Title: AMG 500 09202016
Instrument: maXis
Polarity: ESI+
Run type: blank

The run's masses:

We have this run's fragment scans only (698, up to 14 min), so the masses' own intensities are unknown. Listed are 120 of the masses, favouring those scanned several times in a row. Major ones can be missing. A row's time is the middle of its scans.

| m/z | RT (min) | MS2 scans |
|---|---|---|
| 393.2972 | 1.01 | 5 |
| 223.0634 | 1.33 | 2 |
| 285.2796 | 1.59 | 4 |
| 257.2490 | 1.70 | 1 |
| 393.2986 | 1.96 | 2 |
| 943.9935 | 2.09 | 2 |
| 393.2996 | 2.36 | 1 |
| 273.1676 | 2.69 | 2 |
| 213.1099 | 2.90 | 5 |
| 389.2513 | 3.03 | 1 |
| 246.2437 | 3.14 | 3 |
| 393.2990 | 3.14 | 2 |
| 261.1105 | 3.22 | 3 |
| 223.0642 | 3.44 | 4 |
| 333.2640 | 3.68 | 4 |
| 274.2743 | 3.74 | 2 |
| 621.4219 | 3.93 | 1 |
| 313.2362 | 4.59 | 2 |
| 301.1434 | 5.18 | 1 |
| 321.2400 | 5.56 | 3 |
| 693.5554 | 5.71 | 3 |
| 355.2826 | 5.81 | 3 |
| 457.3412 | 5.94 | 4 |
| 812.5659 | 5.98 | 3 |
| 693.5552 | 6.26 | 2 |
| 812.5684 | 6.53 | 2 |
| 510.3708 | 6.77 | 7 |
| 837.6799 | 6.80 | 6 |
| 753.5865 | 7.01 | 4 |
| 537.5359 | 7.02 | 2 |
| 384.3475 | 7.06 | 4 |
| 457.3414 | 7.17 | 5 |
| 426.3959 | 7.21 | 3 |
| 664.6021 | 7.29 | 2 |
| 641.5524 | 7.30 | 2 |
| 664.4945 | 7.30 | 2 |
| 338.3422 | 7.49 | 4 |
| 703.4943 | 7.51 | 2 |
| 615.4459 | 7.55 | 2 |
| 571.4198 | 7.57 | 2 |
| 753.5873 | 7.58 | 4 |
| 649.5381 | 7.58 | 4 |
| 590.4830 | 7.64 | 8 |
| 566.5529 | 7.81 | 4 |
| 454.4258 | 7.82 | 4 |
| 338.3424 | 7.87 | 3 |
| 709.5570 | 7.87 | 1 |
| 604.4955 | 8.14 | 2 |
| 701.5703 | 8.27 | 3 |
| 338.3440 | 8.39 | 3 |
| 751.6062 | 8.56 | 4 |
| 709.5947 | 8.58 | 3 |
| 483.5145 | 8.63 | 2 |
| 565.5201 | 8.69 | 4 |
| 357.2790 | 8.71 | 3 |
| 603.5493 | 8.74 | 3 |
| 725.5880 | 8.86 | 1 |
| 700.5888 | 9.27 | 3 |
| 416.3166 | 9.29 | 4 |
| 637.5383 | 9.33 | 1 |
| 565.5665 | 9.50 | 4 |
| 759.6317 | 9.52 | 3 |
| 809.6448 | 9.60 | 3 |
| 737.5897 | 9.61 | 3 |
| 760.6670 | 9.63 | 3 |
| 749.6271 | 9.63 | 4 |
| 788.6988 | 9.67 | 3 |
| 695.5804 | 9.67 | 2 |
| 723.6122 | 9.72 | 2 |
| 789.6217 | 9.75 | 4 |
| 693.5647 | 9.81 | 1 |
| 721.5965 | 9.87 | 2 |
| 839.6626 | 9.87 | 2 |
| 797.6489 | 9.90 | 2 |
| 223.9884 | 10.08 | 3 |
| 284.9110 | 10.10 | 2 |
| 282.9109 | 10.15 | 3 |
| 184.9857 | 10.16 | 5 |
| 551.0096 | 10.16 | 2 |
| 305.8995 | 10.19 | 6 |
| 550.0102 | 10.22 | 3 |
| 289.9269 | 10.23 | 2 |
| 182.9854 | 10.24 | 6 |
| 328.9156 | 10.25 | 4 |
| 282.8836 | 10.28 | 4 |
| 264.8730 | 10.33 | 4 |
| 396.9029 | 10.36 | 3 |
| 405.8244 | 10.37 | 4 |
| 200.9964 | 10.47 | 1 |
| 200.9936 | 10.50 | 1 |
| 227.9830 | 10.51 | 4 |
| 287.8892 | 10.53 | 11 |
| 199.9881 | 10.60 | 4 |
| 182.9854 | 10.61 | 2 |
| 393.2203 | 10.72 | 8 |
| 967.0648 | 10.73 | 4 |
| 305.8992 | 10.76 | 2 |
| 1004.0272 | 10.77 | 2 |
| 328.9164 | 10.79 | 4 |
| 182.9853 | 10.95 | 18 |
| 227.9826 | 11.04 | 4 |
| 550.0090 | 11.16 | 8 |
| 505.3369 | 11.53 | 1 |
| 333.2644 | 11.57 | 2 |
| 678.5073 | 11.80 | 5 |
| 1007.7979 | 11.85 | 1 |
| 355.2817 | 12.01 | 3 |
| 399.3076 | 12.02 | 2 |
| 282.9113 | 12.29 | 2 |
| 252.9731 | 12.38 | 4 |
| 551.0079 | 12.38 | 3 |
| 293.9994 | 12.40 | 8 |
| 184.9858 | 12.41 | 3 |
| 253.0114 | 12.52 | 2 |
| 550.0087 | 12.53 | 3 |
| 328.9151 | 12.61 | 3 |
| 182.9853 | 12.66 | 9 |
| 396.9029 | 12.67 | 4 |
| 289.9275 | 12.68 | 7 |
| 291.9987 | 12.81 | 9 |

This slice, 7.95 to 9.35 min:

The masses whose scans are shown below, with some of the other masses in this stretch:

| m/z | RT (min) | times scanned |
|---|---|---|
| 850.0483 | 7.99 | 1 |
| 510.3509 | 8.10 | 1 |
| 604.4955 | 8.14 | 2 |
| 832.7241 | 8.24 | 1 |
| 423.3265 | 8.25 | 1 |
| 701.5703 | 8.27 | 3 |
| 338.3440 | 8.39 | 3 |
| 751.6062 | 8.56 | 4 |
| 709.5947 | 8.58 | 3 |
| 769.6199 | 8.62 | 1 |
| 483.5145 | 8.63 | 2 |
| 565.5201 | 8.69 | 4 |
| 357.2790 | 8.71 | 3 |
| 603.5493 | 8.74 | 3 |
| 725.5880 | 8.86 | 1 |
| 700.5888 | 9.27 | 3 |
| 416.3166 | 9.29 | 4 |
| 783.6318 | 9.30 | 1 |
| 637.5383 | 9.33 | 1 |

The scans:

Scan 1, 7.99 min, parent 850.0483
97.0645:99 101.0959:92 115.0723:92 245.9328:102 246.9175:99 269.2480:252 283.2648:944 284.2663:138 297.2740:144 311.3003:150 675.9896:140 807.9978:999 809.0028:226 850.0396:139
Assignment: Mass differences fit C3H6 to 807.9978.

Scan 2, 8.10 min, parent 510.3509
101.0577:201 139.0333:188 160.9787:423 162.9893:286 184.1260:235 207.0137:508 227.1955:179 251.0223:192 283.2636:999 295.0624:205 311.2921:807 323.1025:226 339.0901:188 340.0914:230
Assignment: Unassigned.

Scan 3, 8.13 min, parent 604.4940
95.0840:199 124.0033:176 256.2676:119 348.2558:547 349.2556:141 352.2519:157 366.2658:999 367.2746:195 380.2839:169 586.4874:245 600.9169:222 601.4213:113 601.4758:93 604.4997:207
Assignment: Best ion formula, uncertain: C34H70NO5S+. This scan alone may not settle the call. (p = 0.73).
Assigned peaks:
- 348.2558 C18H38NO3S+
- 352.2519 C17H38NO4S+
- 366.2658 C18H40NO4S+
- 380.2839 C19H42NO4S+
- 586.4874 C34H68NO4S+ (H2O lost)
- 604.4997 C34H70NO5S+ (precursor)

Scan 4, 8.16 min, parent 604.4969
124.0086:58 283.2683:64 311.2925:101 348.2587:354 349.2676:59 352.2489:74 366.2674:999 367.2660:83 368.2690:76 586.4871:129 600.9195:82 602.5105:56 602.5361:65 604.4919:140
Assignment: Likely formula C34H69NO5S ([M+H]+, ion C34H70NO5S+). (p = 0.72). Likely class: Fatty Acyls.
Assigned peaks:
- 311.2925 C20H39O2+
- 352.2489 C17H38NO4S+
- 366.2674 C18H40NO4S+
- 586.4871 C34H68NO4S+ (H2O lost)
- 604.4919 C34H70NO5S+ (precursor)
Candidates for C34H69NO5S [M+H]+, with the chance of each:
- CCCCCCCCCCCCCCCC(=O)NC(CS(=O)(=O)O)C(O)CCCCCCCCCCCCCCC 0.14
- not listed 0.86

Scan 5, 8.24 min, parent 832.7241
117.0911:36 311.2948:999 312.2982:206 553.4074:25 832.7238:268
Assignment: Best ion formula, uncertain: C48H98NO9+. (p = 0.52).
Assigned peaks:
- 311.2948 C20H39O2+
- 832.7238 C48H98NO9+ (precursor)
Candidates for C48H94O9 [M+NH4]+, with the chance of each:
- CCCCCCCCCCCCCCCCCC(=O)OCCOCCOCCOCCOCCOCCOC(=O)CCCCCCCCCCCCCCCCC 0.44
- not listed 0.56

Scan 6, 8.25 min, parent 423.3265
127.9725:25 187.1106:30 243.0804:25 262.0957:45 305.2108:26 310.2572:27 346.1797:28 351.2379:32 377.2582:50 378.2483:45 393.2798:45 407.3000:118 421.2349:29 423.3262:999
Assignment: Best ion formula, uncertain: C29H43O2+. This scan alone may not settle the call.

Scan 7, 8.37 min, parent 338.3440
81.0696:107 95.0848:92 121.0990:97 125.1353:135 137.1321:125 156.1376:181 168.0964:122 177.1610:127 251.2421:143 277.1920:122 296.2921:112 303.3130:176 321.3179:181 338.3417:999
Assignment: Best ion formula, uncertain: C22H44NO+. This scan alone may not settle the call.

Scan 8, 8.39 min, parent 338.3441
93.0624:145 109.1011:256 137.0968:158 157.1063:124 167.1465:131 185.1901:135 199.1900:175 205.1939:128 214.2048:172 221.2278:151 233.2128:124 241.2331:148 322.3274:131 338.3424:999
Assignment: Best ion formula, uncertain: C22H44NO+. This scan alone may not settle the call.

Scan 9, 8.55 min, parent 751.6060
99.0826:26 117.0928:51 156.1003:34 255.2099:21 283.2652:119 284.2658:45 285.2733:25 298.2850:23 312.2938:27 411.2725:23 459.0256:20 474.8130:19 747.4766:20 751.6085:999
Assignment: Unknown.

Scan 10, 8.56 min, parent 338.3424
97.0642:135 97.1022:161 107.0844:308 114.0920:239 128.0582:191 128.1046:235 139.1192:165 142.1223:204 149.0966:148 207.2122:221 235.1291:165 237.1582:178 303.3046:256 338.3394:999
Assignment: Likely formula C22H43NO ([M+H]+, ion C22H44NO+).

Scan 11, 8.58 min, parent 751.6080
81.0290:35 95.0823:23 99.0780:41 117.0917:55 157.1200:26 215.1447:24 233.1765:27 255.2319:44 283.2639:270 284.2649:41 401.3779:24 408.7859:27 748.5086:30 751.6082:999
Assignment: No annotation.

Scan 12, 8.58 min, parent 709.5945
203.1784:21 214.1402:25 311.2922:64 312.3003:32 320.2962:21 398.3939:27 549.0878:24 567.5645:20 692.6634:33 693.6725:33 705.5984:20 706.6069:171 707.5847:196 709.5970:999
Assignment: Best ion formula, uncertain: C38H81N2O9+. This ion alone may not settle the call.

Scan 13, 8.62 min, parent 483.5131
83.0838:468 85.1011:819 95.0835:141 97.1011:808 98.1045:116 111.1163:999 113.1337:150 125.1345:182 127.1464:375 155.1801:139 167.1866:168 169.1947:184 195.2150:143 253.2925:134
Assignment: Best ion formula, uncertain: C32H67O2+. (p = 0.59).
Assigned peaks:
- 85.1011 C6H13+
- 97.1011 C7H13+
- 111.1163 C8H15+
- 155.1801 C11H23+
- 169.1947 C12H25+
Candidates for C32H66O2 [M+H]+, with the chance of each:
- dotriacontane-1,15-diol, CCCCCCCCCCCCCCCCCC(O)CCCCCCCCCCCCCCO 0.09
- 6,8-Dotriacontanediol, CCCCCCCCCCCCCCCCCCCCCCCCC(O)CC(O)CCCCC 0.07
- dotriacontane-16,17-diol, CCCCCCCCCCCCCCCC(O)C(O)CCCCCCCCCCCCCCC 0.06
- dotriacontane-1,12-diol, CCCCCCCCCCCCCCCCCCCCC(O)CCCCCCCCCCCO 0.06
- dotriacontane-1,16-diol, CCCCCCCCCCCCCCCCC(O)CCCCCCCCCCCCCCCO 0.06
- not listed 0.66

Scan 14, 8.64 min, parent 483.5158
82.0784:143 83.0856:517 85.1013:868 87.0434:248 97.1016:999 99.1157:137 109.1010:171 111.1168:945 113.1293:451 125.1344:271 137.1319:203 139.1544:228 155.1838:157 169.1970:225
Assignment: Tentative formulas, best first: C32H67O2+, score 0.46.

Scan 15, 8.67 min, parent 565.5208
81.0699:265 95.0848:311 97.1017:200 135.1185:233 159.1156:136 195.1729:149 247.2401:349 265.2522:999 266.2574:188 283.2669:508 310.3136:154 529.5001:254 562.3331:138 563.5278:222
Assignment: Best ion formula, uncertain: C36H69O4+. (p = 0.89). Likely class: Fatty Acyls.
Assigned peaks:
- 81.0699 C6H9+
- 95.0848 C7H11+
- 97.1017 C7H13+
- 159.1156 C12H15+
- 195.1729 C13H23O+
- 247.2401 C18H31+
- 265.2522 C18H33O+
- 529.5001 C36H65O2+ (2 H2O lost)

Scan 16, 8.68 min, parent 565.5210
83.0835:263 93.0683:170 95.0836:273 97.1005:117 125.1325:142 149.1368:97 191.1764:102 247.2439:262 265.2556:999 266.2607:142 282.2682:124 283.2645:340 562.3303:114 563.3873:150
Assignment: Best ion formula, uncertain: C36H69O4+. Some main peaks are unassigned, so the spectrum may be mixed.

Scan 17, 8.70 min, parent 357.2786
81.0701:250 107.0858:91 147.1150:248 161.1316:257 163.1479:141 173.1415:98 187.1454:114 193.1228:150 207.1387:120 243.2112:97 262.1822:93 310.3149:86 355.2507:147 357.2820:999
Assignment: Unknown.

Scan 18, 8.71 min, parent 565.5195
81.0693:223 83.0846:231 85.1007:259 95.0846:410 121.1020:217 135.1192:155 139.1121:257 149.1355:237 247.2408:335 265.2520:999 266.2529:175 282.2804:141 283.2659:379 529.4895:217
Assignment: Ion formula C36H69O4+; adduct and structure open. (p = 1.00). Likely class: Fatty Acyls.
Assigned peaks:
- 81.0693 C6H9+
- 83.0846 C6H11+
- 85.1007 C6H13+
- 95.0846 C7H11+
- 121.1020 C9H13+
- 139.1121 C9H15O+
- 247.2408 C18H31+
- 265.2520 C18H33O+

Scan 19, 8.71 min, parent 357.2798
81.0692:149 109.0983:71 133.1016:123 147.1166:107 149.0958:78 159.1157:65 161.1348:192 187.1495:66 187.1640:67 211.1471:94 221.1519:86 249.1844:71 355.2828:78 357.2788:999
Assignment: Best ion formula, uncertain: C24H37O2+.

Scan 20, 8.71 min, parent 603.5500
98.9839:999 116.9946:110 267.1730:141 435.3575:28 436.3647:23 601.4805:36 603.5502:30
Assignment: Likely formula C36H75O4P ([M+H]+, ion C36H76O4P+). (p = 0.96). Likely class: Organic phosphoric acids and derivatives.
Assigned peaks:
- 98.9839 H4O4P+
- 603.5502 C36H76O4P+ (precursor)
Candidates for C36H75O4P [M+H]+, with the chance of each:
- tridodecyl phosphate, CCCCCCCCCCCCOP(=O)(OCCCCCCCCCCCC)OCCCCCCCCCCCC 0.45
- tris(2-butyloctyl) phosphate, CCCCCCC(CCCC)COP(=O)(OCC(CCCC)CCCCCC)OCC(CCCC)CCCCCC 0.06
- tris(10-methylundecyl) phosphate, CC(C)CCCCCCCCCOP(=O)(OCCCCCCCCCC(C)C)OCCCCCCCCCC(C)C 0.06
- tris(2,6,8-trimethylnonyl) phosphate, CC(C)CC(C)CCCC(C)COP(=O)(OCC(C)CCCC(C)CC(C)C)OCC(C)CCCC(C)CC(C)C 0.05
- not listed 0.38

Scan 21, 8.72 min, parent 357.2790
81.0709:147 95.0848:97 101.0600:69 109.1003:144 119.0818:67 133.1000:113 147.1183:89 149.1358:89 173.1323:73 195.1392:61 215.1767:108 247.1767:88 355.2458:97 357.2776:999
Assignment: Ion formula C24H37O2+; adduct and structure open.

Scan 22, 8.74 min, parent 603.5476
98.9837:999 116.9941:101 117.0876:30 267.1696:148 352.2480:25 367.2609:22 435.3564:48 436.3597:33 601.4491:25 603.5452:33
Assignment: Best ion formula, uncertain: C36H76O4P+. This scan alone may not settle the call. (p = 0.76).
Assigned peaks:
- 98.9837 H4O4P+
- 435.3564 C24H52O4P+ (C12H24 lost)
- 603.5452 C36H76O4P+ (precursor)
Candidates for C36H75O4P [M+H]+, with the chance of each:
- Distearyl phosphate, CCCCCCCCCCCCCCCCCCOP(=O)(O)OCCCCCCCCCCCCCCCCCC 0.20
- tridodecyl phosphate, CCCCCCCCCCCCOP(=O)(OCCCCCCCCCCCC)OCCCCCCCCCCCC 0.11
- tris(5-propan-2-ylnonan-5-yl) phosphate, CCCCC(CCCC)(OP(=O)(OC(CCCC)(CCCC)C(C)C)OC(CCCC)(CCCC)C(C)C)C(C)C 0.03
- not listed 0.66

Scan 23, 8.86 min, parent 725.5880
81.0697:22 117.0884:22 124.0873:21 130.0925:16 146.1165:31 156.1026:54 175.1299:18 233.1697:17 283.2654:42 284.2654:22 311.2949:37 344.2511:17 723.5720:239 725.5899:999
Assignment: Not annotated.

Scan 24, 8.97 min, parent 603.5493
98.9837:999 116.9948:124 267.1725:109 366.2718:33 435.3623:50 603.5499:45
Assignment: Best ion formula, uncertain: C36H76O4P+. This scan alone may not settle the call. (p = 0.79).
Assigned peaks:
- 98.9837 H4O4P+
- 603.5499 C36H76O4P+ (precursor)
Candidates for C36H75O4P [M+H]+, with the chance of each:
- Distearyl phosphate, CCCCCCCCCCCCCCCCCCOP(=O)(O)OCCCCCCCCCCCCCCCCCC 0.20
- tridodecyl phosphate, CCCCCCCCCCCCOP(=O)(OCCCCCCCCCCCC)OCCCCCCCCCCCC 0.11
- tris(5-propan-2-ylnonan-5-yl) phosphate, CCCCC(CCCC)(OP(=O)(OC(CCCC)(CCCC)C(C)C)OC(CCCC)(CCCC)C(C)C)C(C)C 0.03
- not listed 0.66

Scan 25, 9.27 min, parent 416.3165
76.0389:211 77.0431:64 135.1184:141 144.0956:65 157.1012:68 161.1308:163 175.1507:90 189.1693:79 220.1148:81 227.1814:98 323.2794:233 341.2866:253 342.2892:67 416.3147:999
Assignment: Ion formula C26H42NO3+; adduct and structure open.

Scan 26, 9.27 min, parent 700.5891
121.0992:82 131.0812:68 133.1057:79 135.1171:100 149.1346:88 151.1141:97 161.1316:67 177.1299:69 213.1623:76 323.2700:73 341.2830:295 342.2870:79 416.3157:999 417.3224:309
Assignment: [M+H]+ of C44H77NO5; a weak lead is CCCCCCCCCCCCCCCCCC(=O)OC1CCC2(C)C(CCC3C2CCC2(C)C(C(C)CCC(=O)NCC(=O)O)CCC32)C1 or something close to it. (p = 0.52). Likely class: Steroids and steroid derivatives.
Assigned peaks:
- 135.1171 C10H15+
- 161.1316 C12H17+
- 213.1623 C16H21+
- 341.2830 C24H37O+
- 416.3157 C26H42NO3+
- 417.3224 C26H43NO3+•
Candidates for C44H77NO5 [M+H]+, with the chance of each:
- CCCCCCCCCCCCCCCCCC(=O)OC1CCC2(C)C(CCC3C2CCC2(C)C(C(C)CCC(=O)NCC(=O)O)CCC32)C1 0.50
- CCCCCCCCCCCCCCCCCC(=O)OC1CC2C(CCC3CCCCC32C)C2CCC(C(C)CCC(=O)NCC(=O)O)C12C (in silico) 0.03
- not listed 0.47

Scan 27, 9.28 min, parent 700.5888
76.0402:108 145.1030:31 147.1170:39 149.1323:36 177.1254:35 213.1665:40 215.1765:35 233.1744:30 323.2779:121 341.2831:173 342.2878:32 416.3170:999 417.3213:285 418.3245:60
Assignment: Likely formula C44H77NO5 ([M+H]+, ion C44H78NO5+). (p = 0.95). Likely class: Steroids and steroid derivatives.
Assigned peaks:
- 76.0402 C2H6NO2+
- 341.2831 C24H37O+
- 416.3170 C26H42NO3+
Candidates for C44H77NO5 [M+H]+, with the chance of each:
- CCCCCCCCCCCCCCCCCC(=O)OC1CCC2(C)C(CCC3C2CCC2(C)C(C(C)CCC(=O)NCC(=O)O)CCC32)C1 0.51
- CCCCCCCCCCCCCCCCCC(=O)OC1CC2C(CCC3CCCCC32C)C2CCC(C(C)CCC(=O)NCC(=O)O)C12C (in silico) 0.03
- not listed 0.46

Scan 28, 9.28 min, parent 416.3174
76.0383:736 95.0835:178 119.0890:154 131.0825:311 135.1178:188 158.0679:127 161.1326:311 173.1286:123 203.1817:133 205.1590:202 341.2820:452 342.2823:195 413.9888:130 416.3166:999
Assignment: Ion formula C26H42NO3+; adduct and structure open. This scan alone may not settle the call.

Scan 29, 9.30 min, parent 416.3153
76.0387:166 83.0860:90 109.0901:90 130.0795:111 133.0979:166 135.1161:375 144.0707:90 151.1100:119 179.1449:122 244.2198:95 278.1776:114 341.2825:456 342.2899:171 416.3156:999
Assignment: Ion formula C26H42NO3+; adduct and structure open.

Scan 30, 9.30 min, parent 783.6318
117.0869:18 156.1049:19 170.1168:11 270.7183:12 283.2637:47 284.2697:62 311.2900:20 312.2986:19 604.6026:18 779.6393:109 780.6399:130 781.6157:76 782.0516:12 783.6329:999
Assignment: No confident match or formula.

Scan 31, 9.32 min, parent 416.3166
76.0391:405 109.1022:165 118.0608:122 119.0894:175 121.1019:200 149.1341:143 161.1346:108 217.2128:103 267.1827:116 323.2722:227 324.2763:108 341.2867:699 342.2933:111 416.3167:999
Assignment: Ion formula C26H42NO3+; adduct and structure open. This scan alone may not settle the call.

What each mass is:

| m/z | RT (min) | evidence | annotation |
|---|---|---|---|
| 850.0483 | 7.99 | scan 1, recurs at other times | unknown (perhaps background, or a peak's tail) |
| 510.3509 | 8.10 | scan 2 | unknown |
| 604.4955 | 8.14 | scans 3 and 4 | probably C34H69NO5S [M+H]+ |
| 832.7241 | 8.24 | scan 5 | tentatively C48H98NO9+ |
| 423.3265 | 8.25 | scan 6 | tentatively C29H43O2+ |
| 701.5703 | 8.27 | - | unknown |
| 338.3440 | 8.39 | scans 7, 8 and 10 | probably C22H43NO [M+H]+ |
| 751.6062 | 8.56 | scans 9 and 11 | unknown |
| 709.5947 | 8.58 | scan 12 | tentatively C38H81N2O9+ |
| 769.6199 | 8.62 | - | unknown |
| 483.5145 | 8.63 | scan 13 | tentatively C32H67O2+ |
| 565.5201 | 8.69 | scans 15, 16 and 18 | tentatively C36H69O4+ |
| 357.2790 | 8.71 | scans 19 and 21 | tentatively C24H37O2+ |
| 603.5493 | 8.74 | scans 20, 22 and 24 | probably C36H75O4P [M+H]+ |
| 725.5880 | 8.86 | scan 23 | unknown |
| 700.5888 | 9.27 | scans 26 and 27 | tentatively CCCCCCCCCCCCCCCCCC(=O)OC1CCC2(C)C(CCC3C2CCC2(C)C(C(C)CCC(=O)NCC(=O)O)CCC32)C1 or an isomer, C44H77NO5 [M+H]+ |
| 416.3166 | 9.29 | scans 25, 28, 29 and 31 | probably C26H42NO3+ |
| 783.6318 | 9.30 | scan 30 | unknown |
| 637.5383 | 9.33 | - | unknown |